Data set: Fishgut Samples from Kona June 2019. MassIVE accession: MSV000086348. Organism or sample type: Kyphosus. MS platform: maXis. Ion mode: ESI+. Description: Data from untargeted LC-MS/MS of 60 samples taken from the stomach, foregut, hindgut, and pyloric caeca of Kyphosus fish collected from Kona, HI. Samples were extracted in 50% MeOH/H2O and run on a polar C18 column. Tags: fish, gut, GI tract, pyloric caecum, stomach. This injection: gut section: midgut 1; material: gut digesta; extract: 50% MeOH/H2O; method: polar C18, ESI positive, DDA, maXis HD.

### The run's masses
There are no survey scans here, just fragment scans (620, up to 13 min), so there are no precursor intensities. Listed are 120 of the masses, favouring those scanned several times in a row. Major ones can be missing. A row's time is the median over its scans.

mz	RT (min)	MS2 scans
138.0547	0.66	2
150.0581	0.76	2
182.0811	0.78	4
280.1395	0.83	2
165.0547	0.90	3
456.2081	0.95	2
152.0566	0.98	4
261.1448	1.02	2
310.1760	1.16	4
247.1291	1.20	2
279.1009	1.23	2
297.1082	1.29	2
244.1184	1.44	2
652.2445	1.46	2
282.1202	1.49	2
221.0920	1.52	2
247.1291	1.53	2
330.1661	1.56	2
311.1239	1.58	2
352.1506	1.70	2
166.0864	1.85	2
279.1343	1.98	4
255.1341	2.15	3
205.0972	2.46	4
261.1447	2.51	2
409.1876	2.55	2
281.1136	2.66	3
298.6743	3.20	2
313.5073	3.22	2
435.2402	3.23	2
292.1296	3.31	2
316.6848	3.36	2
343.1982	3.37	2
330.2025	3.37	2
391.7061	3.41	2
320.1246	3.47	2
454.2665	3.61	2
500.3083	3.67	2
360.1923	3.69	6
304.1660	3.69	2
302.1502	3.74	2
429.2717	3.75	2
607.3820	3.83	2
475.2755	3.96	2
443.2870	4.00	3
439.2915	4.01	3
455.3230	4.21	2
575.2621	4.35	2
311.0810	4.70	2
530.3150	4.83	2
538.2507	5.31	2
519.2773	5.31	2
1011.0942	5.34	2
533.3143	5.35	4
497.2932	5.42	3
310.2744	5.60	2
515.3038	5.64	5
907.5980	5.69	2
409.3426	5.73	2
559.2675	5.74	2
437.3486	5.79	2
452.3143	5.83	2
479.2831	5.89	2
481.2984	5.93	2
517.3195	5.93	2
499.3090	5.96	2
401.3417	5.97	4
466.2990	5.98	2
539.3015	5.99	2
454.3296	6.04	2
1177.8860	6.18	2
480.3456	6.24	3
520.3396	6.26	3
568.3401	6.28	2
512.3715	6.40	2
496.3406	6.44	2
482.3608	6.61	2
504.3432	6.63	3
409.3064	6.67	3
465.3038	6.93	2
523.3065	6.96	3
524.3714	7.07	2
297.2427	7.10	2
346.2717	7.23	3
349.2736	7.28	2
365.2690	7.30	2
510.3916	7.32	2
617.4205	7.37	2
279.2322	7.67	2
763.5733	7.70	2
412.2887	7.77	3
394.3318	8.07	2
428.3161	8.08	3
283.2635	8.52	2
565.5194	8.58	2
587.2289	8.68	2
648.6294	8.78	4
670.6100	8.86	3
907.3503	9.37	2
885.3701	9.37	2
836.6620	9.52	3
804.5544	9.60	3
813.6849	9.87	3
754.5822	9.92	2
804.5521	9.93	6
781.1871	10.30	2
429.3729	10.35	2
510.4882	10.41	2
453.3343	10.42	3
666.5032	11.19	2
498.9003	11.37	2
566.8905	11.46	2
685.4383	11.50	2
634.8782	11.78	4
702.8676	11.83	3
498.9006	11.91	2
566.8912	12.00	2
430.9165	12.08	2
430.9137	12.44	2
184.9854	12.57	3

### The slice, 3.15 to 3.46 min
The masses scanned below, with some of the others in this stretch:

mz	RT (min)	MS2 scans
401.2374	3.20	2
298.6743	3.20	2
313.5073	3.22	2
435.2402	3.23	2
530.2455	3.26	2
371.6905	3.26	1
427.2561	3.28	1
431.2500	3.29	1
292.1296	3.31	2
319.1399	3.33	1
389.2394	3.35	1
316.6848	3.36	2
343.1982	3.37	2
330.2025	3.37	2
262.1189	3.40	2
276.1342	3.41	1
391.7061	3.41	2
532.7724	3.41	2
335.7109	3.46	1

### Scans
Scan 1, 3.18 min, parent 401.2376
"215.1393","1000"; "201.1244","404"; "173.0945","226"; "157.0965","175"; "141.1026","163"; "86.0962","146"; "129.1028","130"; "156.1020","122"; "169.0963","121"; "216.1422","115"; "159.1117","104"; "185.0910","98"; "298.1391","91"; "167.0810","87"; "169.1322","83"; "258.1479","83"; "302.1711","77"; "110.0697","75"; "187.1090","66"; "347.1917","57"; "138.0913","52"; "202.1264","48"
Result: C18H33N4O6+; most likely C18H32N4O6 as [M+H]+. No structure assigned. This scan alone may not settle the call.
Peak formulas, by exact mass:
  86.0962 = C5H12N+
  129.1028 = C6H13N2O+
  138.0913 = C8H12NO+
  141.1026 = C7H13N2O+
  156.1020 = C8H14NO2+
  157.0965 = C7H13N2O2+
  159.1117 = C7H15N2O2+
  167.0810 = C8H11N2O2+
  169.0963 = C8H13N2O2+
  173.0945 = C10H11N3+•
  185.0910 = C8H13N2O3+
  215.1393 = C10H19N2O3+
  258.1479 = C16H20NO2+
  298.1391 = C13H20N3O5+
  302.1711 = C13H24N3O5+ (loss of C5H9NO)
  347.1917 = C14H27N4O6+ (loss of C4H6)
Possible structures for C18H32N4O6 [M+H]+ (probability):
  CC(C)C(N)C(=O)NC(CO)C(=O)N1CCCC1C(=O)NC(C(=O)O)C(C)C (in silico) 0.09
  CC(C)C(NC(=O)C1CCCN1C(=O)C(NC(=O)C(N)CO)C(C)C)C(=O)O (in silico) 0.06
  none of these 0.85

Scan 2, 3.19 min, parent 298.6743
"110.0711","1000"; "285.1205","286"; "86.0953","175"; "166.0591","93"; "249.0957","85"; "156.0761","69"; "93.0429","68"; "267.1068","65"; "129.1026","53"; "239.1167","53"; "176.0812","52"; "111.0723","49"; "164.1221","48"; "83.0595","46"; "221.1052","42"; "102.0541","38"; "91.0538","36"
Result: No annotation.

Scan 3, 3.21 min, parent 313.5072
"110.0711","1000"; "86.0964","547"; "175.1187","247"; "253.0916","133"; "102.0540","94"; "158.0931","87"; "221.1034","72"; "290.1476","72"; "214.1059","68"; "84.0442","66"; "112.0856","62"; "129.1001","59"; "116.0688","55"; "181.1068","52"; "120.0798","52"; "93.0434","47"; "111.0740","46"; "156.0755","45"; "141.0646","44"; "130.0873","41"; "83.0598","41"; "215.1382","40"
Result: Fragments with one fitting formula: 110.0711 C5H8N3+, 86.0964 C5H12N+, 84.0442 C4H6NO+. Possible markers: 110.0711 (histidine immonium), 86.0964 (leucine or isoleucine immonium).

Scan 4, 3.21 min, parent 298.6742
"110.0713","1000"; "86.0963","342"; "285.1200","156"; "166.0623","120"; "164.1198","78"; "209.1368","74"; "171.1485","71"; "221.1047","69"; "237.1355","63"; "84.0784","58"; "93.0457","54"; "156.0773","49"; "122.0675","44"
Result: Fragments with one fitting formula: 86.0963 C5H12N+. Possible markers: 86.0963 (leucine or isoleucine immonium).

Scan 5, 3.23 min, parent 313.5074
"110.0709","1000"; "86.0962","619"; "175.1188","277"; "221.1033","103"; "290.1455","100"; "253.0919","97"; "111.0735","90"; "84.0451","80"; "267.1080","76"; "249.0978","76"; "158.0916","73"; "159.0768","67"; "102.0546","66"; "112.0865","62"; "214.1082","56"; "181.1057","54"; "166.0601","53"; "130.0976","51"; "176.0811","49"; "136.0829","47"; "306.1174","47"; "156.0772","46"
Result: Fragments with one fitting formula: 112.0865 C5H10N3+, 110.0709 C5H8N3+, 102.0546 C4H8NO2+, 86.0962 C5H12N+. Possible markers: 110.0709 (histidine immonium), 86.0962 (leucine or isoleucine immonium).

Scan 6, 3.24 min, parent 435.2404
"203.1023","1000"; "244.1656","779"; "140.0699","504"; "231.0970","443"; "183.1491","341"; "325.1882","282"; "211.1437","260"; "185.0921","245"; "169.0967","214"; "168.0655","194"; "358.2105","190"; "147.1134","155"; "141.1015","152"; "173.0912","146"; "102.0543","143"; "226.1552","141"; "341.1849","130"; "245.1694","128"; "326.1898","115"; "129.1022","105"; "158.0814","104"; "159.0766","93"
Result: Probably not a sample metabolite as such: magnesium adduct ion, MgC15H38N3O8Na+.

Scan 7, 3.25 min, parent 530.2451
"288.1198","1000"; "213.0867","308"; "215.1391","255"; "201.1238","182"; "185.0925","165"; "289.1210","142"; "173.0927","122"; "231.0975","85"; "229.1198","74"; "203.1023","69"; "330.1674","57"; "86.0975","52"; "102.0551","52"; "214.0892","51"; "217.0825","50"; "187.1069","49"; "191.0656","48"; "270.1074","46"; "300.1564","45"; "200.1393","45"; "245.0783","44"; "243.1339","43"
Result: C22H36N5O10+; most likely C22H35N5O10 as [M+H]+. No structure assigned. Likely class: Polypeptides.
Peak formulas, by exact mass:
  102.0551 = C4H8NO2+
  173.0927 = C7H13N2O3+
  185.0925 = C8H13N2O3+
  187.1069 = C8H15N2O3+
  191.0656 = C6H11N2O5+
  200.1393 = C9H18N3O2+
  201.1238 = C9H17N2O3+
  203.1023 = C8H15N2O4+
  213.0867 = C9H13N2O4+
  215.1391 = C10H19N2O3+
  217.0825 = C8H13N2O5+
  231.0975 = C9H15N2O5+
  243.1339 = C11H19N2O4+
  270.1074 = C11H16N3O5+
Possible structures for C22H35N5O10 [M+H]+ (probability):
  CCC(C)C(NC(=O)C(N)CCC(=O)O)C(=O)N1CCCC1C(=O)NC(CC(=O)O)C(=O)NCC(=O)O (in silico) 0.09
  CC(C)CC(NC(=O)C(N)CCC(=O)O)C(=O)N1CCCC1C(=O)NC(CC(=O)O)C(=O)NCC(=O)O (in silico) 0.06
  none of these 0.85

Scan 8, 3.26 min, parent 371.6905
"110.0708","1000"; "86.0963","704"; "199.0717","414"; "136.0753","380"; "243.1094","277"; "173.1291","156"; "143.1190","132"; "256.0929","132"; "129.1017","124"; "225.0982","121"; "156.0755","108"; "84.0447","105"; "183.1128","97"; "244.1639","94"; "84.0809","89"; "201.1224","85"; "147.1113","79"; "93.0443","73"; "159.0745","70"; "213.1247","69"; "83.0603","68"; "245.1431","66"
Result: Fragments with one fitting formula: 136.0753 C8H10NO+, 110.0708 C5H8N3+, 93.0443 C5H5N2+, 86.0963 C5H12N+, 84.0809 C5H10N+, 84.0447 C4H6NO+, 83.0603 C4H7N2+. Possible markers: 136.0753 (tyrosine immonium), 110.0708 (histidine immonium), 86.0963 (leucine or isoleucine immonium).

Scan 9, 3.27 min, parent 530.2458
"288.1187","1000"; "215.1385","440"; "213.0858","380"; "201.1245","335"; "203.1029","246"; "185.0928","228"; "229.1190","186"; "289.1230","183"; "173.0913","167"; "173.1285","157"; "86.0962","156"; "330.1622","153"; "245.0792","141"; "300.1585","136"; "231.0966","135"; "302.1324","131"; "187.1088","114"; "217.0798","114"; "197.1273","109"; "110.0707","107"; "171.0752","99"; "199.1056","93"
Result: Tentative composition C22H36N5O10+.
Peak formulas, by exact mass:
  86.0962 = C5H12N+
  110.0707 = C5H8N3+
  173.0913 = C7H13N2O3+
  173.1285 = C8H17N2O2+
  185.0928 = C8H13N2O3+
  197.1273 = C10H17N2O2+
  203.1029 = C8H15N2O4+
  213.0858 = C9H13N2O4+
  215.1385 = C10H19N2O3+
  217.0798 = C6H11N5O4+•
  229.1190 = C10H17N2O4+
  231.0966 = C9H15N2O5+
  245.0792 = C12H11N3O3+•
  288.1187 = C11H18N3O6+
  300.1585 = C18H22NO3+
  330.1622 = C9H24N5O8+
Possible structures for C22H35N5O10 [M+H]+ (probability):
  CC(C)CC(NC(=O)C(N)CCC(=O)O)C(=O)N1CCCC1C(=O)NC(CC(=O)O)C(=O)NCC(=O)O (in silico) 0.06
  CC(C)CC(NC(=O)CCC(N)C(=O)O)C(=O)NC(CC(=O)O)C(=O)N1CCCC1C(=O)NCC(=O)O (in silico) 0.06
  none of these 0.88

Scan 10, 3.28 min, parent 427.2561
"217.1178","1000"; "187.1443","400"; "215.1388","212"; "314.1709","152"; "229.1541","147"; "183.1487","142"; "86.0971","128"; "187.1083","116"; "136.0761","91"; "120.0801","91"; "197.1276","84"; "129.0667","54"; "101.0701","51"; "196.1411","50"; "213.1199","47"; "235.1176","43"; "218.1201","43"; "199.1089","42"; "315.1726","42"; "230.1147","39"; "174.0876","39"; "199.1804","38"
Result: Fragments with one fitting formula: 136.0761 C8H10NO+, 120.0801 C8H10N+.

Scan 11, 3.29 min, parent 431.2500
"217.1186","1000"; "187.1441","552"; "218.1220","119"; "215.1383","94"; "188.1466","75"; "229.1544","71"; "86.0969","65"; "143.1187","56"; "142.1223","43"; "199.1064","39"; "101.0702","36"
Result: C19H35N4O7+; most likely C19H34N4O7 as [M+H]+. No structure assigned. This scan alone may not settle the call.
Peak formulas, by exact mass:
  86.0969 = C5H12N+
  142.1223 = C8H16NO+
  143.1187 = C7H15N2O+
  187.1441 = C9H19N2O2+
  215.1383 = C10H19N2O3+
  217.1186 = C9H17N2O4+
  229.1544 = C11H21N2O3+

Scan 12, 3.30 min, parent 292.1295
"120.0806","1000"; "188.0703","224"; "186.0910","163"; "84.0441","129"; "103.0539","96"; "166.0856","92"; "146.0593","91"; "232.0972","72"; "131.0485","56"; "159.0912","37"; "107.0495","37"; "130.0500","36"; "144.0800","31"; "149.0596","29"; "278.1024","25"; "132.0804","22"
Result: Composition C14H18N3O4+; not identified further. Likely class: Carboxylic acids and derivatives. This scan alone may not settle the call.
Peak formulas, by exact mass:
  84.0441 = C4H6NO+
  103.0539 = C8H7+
  120.0806 = C8H10N+
  131.0485 = C9H7O+
  146.0593 = C9H8NO+
  166.0856 = C9H12NO2+
  186.0910 = C12H12NO+
  188.0703 = C11H10NO2+
  232.0972 = C13H14NO3+ (loss of CH4N2O)

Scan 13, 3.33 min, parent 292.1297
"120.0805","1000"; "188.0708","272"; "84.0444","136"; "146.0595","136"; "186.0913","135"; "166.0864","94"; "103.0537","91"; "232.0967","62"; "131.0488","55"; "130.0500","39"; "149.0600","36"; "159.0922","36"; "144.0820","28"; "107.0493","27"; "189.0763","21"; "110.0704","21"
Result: Tentative composition C14H18N3O4+. Likely class: Carboxylic acids and derivatives. This scan alone may not settle the call.
Peak formulas, by exact mass:
  84.0444 = C4H6NO+
  103.0537 = C8H7+
  120.0805 = C8H10N+
  131.0488 = C9H7O+
  146.0595 = C9H8NO+
  166.0864 = C9H12NO2+
  186.0913 = C12H12NO+
  188.0708 = C11H10NO2+
  232.0967 = C13H14NO3+ (loss of CH4N2O)

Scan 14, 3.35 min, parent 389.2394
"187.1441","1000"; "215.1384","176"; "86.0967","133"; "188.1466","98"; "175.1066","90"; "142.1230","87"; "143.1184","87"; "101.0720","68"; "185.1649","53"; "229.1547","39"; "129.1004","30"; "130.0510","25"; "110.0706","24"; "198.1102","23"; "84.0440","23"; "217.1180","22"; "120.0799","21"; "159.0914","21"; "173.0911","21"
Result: C17H33N4O6+; most likely C17H32N4O6 as [M+H]+. No structure assigned.
Peak formulas, by exact mass:
  86.0967 = C5H12N+
  142.1230 = C8H16NO+
  143.1184 = C7H15N2O+
  175.1066 = C7H15N2O3+
  185.1649 = C10H21N2O+
  187.1441 = C9H19N2O2+
  215.1384 = C10H19N2O3+

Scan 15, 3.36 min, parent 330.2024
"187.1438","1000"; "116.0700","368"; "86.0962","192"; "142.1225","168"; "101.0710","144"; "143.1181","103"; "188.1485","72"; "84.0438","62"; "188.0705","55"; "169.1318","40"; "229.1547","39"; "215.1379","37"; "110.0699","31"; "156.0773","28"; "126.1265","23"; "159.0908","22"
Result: C15H28N3O5+; most likely C15H27N3O5 as [M+H]+. No structure assigned. Likely class: Carboxylic acids and derivatives.
Peak formulas, by exact mass:
  84.0438 = C4H6NO+
  86.0962 = C5H12N+
  101.0710 = C4H9N2O+
  116.0700 = C5H10NO2+
  142.1225 = C8H16NO+
  143.1181 = C7H15N2O+
  187.1438 = C9H19N2O2+
Possible structures for C15H27N3O5 [M+H]+ (probability):
  Thr-Ile-Pro, CCC(C)C(NC(=O)C(N)C(C)O)C(=O)N1CCCC1C(=O)O 0.11
  Thr-Leu-Pro, CC(C)CC(NC(=O)C(N)C(C)O)C(=O)N1CCCC1C(=O)O 0.05
  none of these 0.84

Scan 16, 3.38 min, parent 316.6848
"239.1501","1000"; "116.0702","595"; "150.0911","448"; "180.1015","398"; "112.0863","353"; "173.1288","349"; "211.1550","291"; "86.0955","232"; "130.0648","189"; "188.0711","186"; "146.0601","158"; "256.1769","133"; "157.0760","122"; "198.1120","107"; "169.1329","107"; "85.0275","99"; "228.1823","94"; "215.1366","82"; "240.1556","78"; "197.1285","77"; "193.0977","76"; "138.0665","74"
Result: Fragments with one fitting formula: 116.0702 C5H10NO2+, 112.0863 C5H10N3+.

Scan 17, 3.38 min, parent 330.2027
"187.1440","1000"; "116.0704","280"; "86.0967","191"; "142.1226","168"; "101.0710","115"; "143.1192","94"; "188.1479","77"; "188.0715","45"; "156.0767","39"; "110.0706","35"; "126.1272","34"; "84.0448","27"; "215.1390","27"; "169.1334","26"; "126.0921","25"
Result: C15H28N3O5+; most likely C15H27N3O5 as [M+H]+. No structure assigned. Likely class: Carboxylic acids and derivatives.
Peak formulas, by exact mass:
  86.0967 = C5H12N+
  101.0710 = C4H9N2O+
  116.0704 = C5H10NO2+
  142.1226 = C8H16NO+
  187.1440 = C9H19N2O2+
Possible structures for C15H27N3O5 [M+H]+ (probability):
  Thr-Ile-Pro, CCC(C)C(NC(=O)C(N)C(C)O)C(=O)N1CCCC1C(=O)O 0.11
  Thr-Leu-Pro, CC(C)CC(NC(=O)C(N)C(C)O)C(=O)N1CCCC1C(=O)O 0.05
  none of these 0.84

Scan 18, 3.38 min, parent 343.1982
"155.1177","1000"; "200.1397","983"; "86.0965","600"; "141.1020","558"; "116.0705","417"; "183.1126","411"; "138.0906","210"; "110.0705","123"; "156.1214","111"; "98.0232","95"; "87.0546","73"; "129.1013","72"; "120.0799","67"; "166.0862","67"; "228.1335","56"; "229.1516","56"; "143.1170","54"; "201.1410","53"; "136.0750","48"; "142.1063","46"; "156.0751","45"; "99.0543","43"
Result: C15H27N4O5+; most likely C15H26N4O5 as [M+H]+. No structure assigned. Likely class: Carboxylic acids and derivatives.
Peak formulas, by exact mass:
  86.0965 = C5H12N+
  87.0546 = C3H7N2O+
  98.0232 = C4H4NO2+
  99.0543 = C4H7N2O+
  110.0705 = C5H8N3+
  116.0705 = C5H10NO2+
  120.0799 = C8H10N+
  129.1013 = C6H13N2O+
  136.0750 = C8H10NO+
  138.0906 = C8H12NO+
  141.1020 = C7H13N2O+
  143.1170 = C7H15N2O+
  155.1177 = C8H15N2O+
  166.0862 = C9H12NO2+
  183.1126 = C9H15N2O2+
  200.1397 = C9H18N3O2+
  228.1335 = C10H18N3O3+
Possible structures for C15H26N4O5 [M+H]+ (probability):
  Asn-Ile-Pro, CCC(C)C(NC(=O)C(N)CC(N)=O)C(=O)N1CCCC1C(=O)O 0.15
  Asn-Leu-Pro, CC(C)CC(NC(=O)C(N)CC(N)=O)C(=O)N1CCCC1C(=O)O 0.03
  none of these 0.82

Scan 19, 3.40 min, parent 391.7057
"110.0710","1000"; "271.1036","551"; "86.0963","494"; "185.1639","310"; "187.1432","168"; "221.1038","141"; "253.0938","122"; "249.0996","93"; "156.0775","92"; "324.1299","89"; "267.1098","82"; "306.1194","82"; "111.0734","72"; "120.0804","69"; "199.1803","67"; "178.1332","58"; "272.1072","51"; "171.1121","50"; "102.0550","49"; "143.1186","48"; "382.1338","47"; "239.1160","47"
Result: Fragments with one fitting formula: 120.0804 C8H10N+, 110.0710 C5H8N3+, 86.0963 C5H12N+. Possible markers: 110.0710 (histidine immonium), 86.0963 (leucine or isoleucine immonium).

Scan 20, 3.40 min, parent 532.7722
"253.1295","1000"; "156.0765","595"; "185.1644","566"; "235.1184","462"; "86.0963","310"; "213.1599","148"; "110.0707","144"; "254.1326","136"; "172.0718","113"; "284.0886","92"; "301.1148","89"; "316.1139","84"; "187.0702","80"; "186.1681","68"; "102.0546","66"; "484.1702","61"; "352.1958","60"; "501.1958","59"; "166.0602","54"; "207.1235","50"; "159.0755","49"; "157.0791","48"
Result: Fragments with one fitting formula: 166.0602 C7H8N3O2+, 156.0765 C6H10N3O2+, 110.0707 C5H8N3+, 102.0546 C4H8NO2+, 86.0963 C5H12N+. Possible markers: 86.0963 (leucine or isoleucine immonium).

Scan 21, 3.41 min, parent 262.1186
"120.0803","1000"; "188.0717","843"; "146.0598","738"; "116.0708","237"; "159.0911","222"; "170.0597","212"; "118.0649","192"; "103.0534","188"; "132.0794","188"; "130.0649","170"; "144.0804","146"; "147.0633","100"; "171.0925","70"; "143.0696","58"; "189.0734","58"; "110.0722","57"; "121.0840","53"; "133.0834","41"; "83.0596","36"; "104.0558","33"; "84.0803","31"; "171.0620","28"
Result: Likely Glycyl-tryptophan, NCC(=O)NC(Cc1c[nH]c2ccccc12)C(=O)O or a close isomer (C13H15N3O3, [M+H]+). Likely class: Carboxylic acids and derivatives.
Peak formulas, by exact mass:
  103.0534 = C8H7+
  116.0708 = C5H10NO2+
  118.0649 = C8H8N+
  120.0803 = C8H10N+
  130.0649 = C9H8N+
  143.0696 = C7H11O3+
  144.0804 = C10H10N+
  146.0598 = C9H8NO+
  159.0911 = C10H11N2+
  170.0597 = C11H8NO+ (loss of C2H8N2O2)

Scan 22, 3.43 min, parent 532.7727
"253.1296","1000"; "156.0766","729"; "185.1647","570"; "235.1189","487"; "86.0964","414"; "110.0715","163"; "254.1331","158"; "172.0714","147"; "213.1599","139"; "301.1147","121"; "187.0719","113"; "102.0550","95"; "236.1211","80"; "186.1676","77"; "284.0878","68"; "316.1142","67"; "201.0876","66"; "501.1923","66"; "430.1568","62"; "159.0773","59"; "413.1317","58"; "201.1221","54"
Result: Fragments with one fitting formula: 172.0714 C6H10N3O3+, 156.0766 C6H10N3O2+, 102.0550 C4H8NO2+, 86.0964 C5H12N+. Possible markers: 86.0964 (leucine or isoleucine immonium).

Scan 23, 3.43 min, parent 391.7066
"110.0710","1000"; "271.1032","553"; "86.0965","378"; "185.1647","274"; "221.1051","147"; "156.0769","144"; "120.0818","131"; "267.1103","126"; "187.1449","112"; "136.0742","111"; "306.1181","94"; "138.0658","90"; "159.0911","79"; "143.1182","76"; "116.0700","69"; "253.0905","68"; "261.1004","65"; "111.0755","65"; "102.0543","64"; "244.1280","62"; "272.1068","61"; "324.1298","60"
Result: Fragments with one fitting formula: 159.0911 C10H11N2+, 143.1182 C7H15N2O+, 138.0658 C6H8N3O+, 116.0700 C5H10NO2+, 110.0710 C5H8N3+, 102.0543 C4H8NO2+, 86.0965 C5H12N+. Possible markers: 110.0710 (histidine immonium), 86.0965 (leucine or isoleucine immonium).

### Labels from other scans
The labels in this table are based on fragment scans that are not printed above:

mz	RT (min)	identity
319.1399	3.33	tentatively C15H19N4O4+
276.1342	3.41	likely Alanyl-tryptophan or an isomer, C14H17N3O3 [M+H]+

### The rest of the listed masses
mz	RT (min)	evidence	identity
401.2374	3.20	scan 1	probably C18H32N4O6 [M+H]+
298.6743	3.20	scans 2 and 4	unassigned
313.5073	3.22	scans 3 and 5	unassigned
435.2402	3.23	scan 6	probably a magnesium adduct ion
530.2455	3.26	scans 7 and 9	probably C22H35N5O10 [M+H]+
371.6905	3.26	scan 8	unassigned
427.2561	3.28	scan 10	unassigned
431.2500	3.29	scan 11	probably C19H34N4O7 [M+H]+
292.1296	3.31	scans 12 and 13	probably C14H18N3O4+
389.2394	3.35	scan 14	probably C17H32N4O6 [M+H]+
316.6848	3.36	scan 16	unassigned
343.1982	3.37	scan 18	probably C15H26N4O5 [M+H]+
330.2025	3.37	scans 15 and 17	probably C15H27N3O5 [M+H]+
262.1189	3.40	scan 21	likely Glycyl-tryptophan or an isomer, C13H15N3O3 [M+H]+
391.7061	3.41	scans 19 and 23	unassigned
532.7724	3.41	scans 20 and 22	unassigned
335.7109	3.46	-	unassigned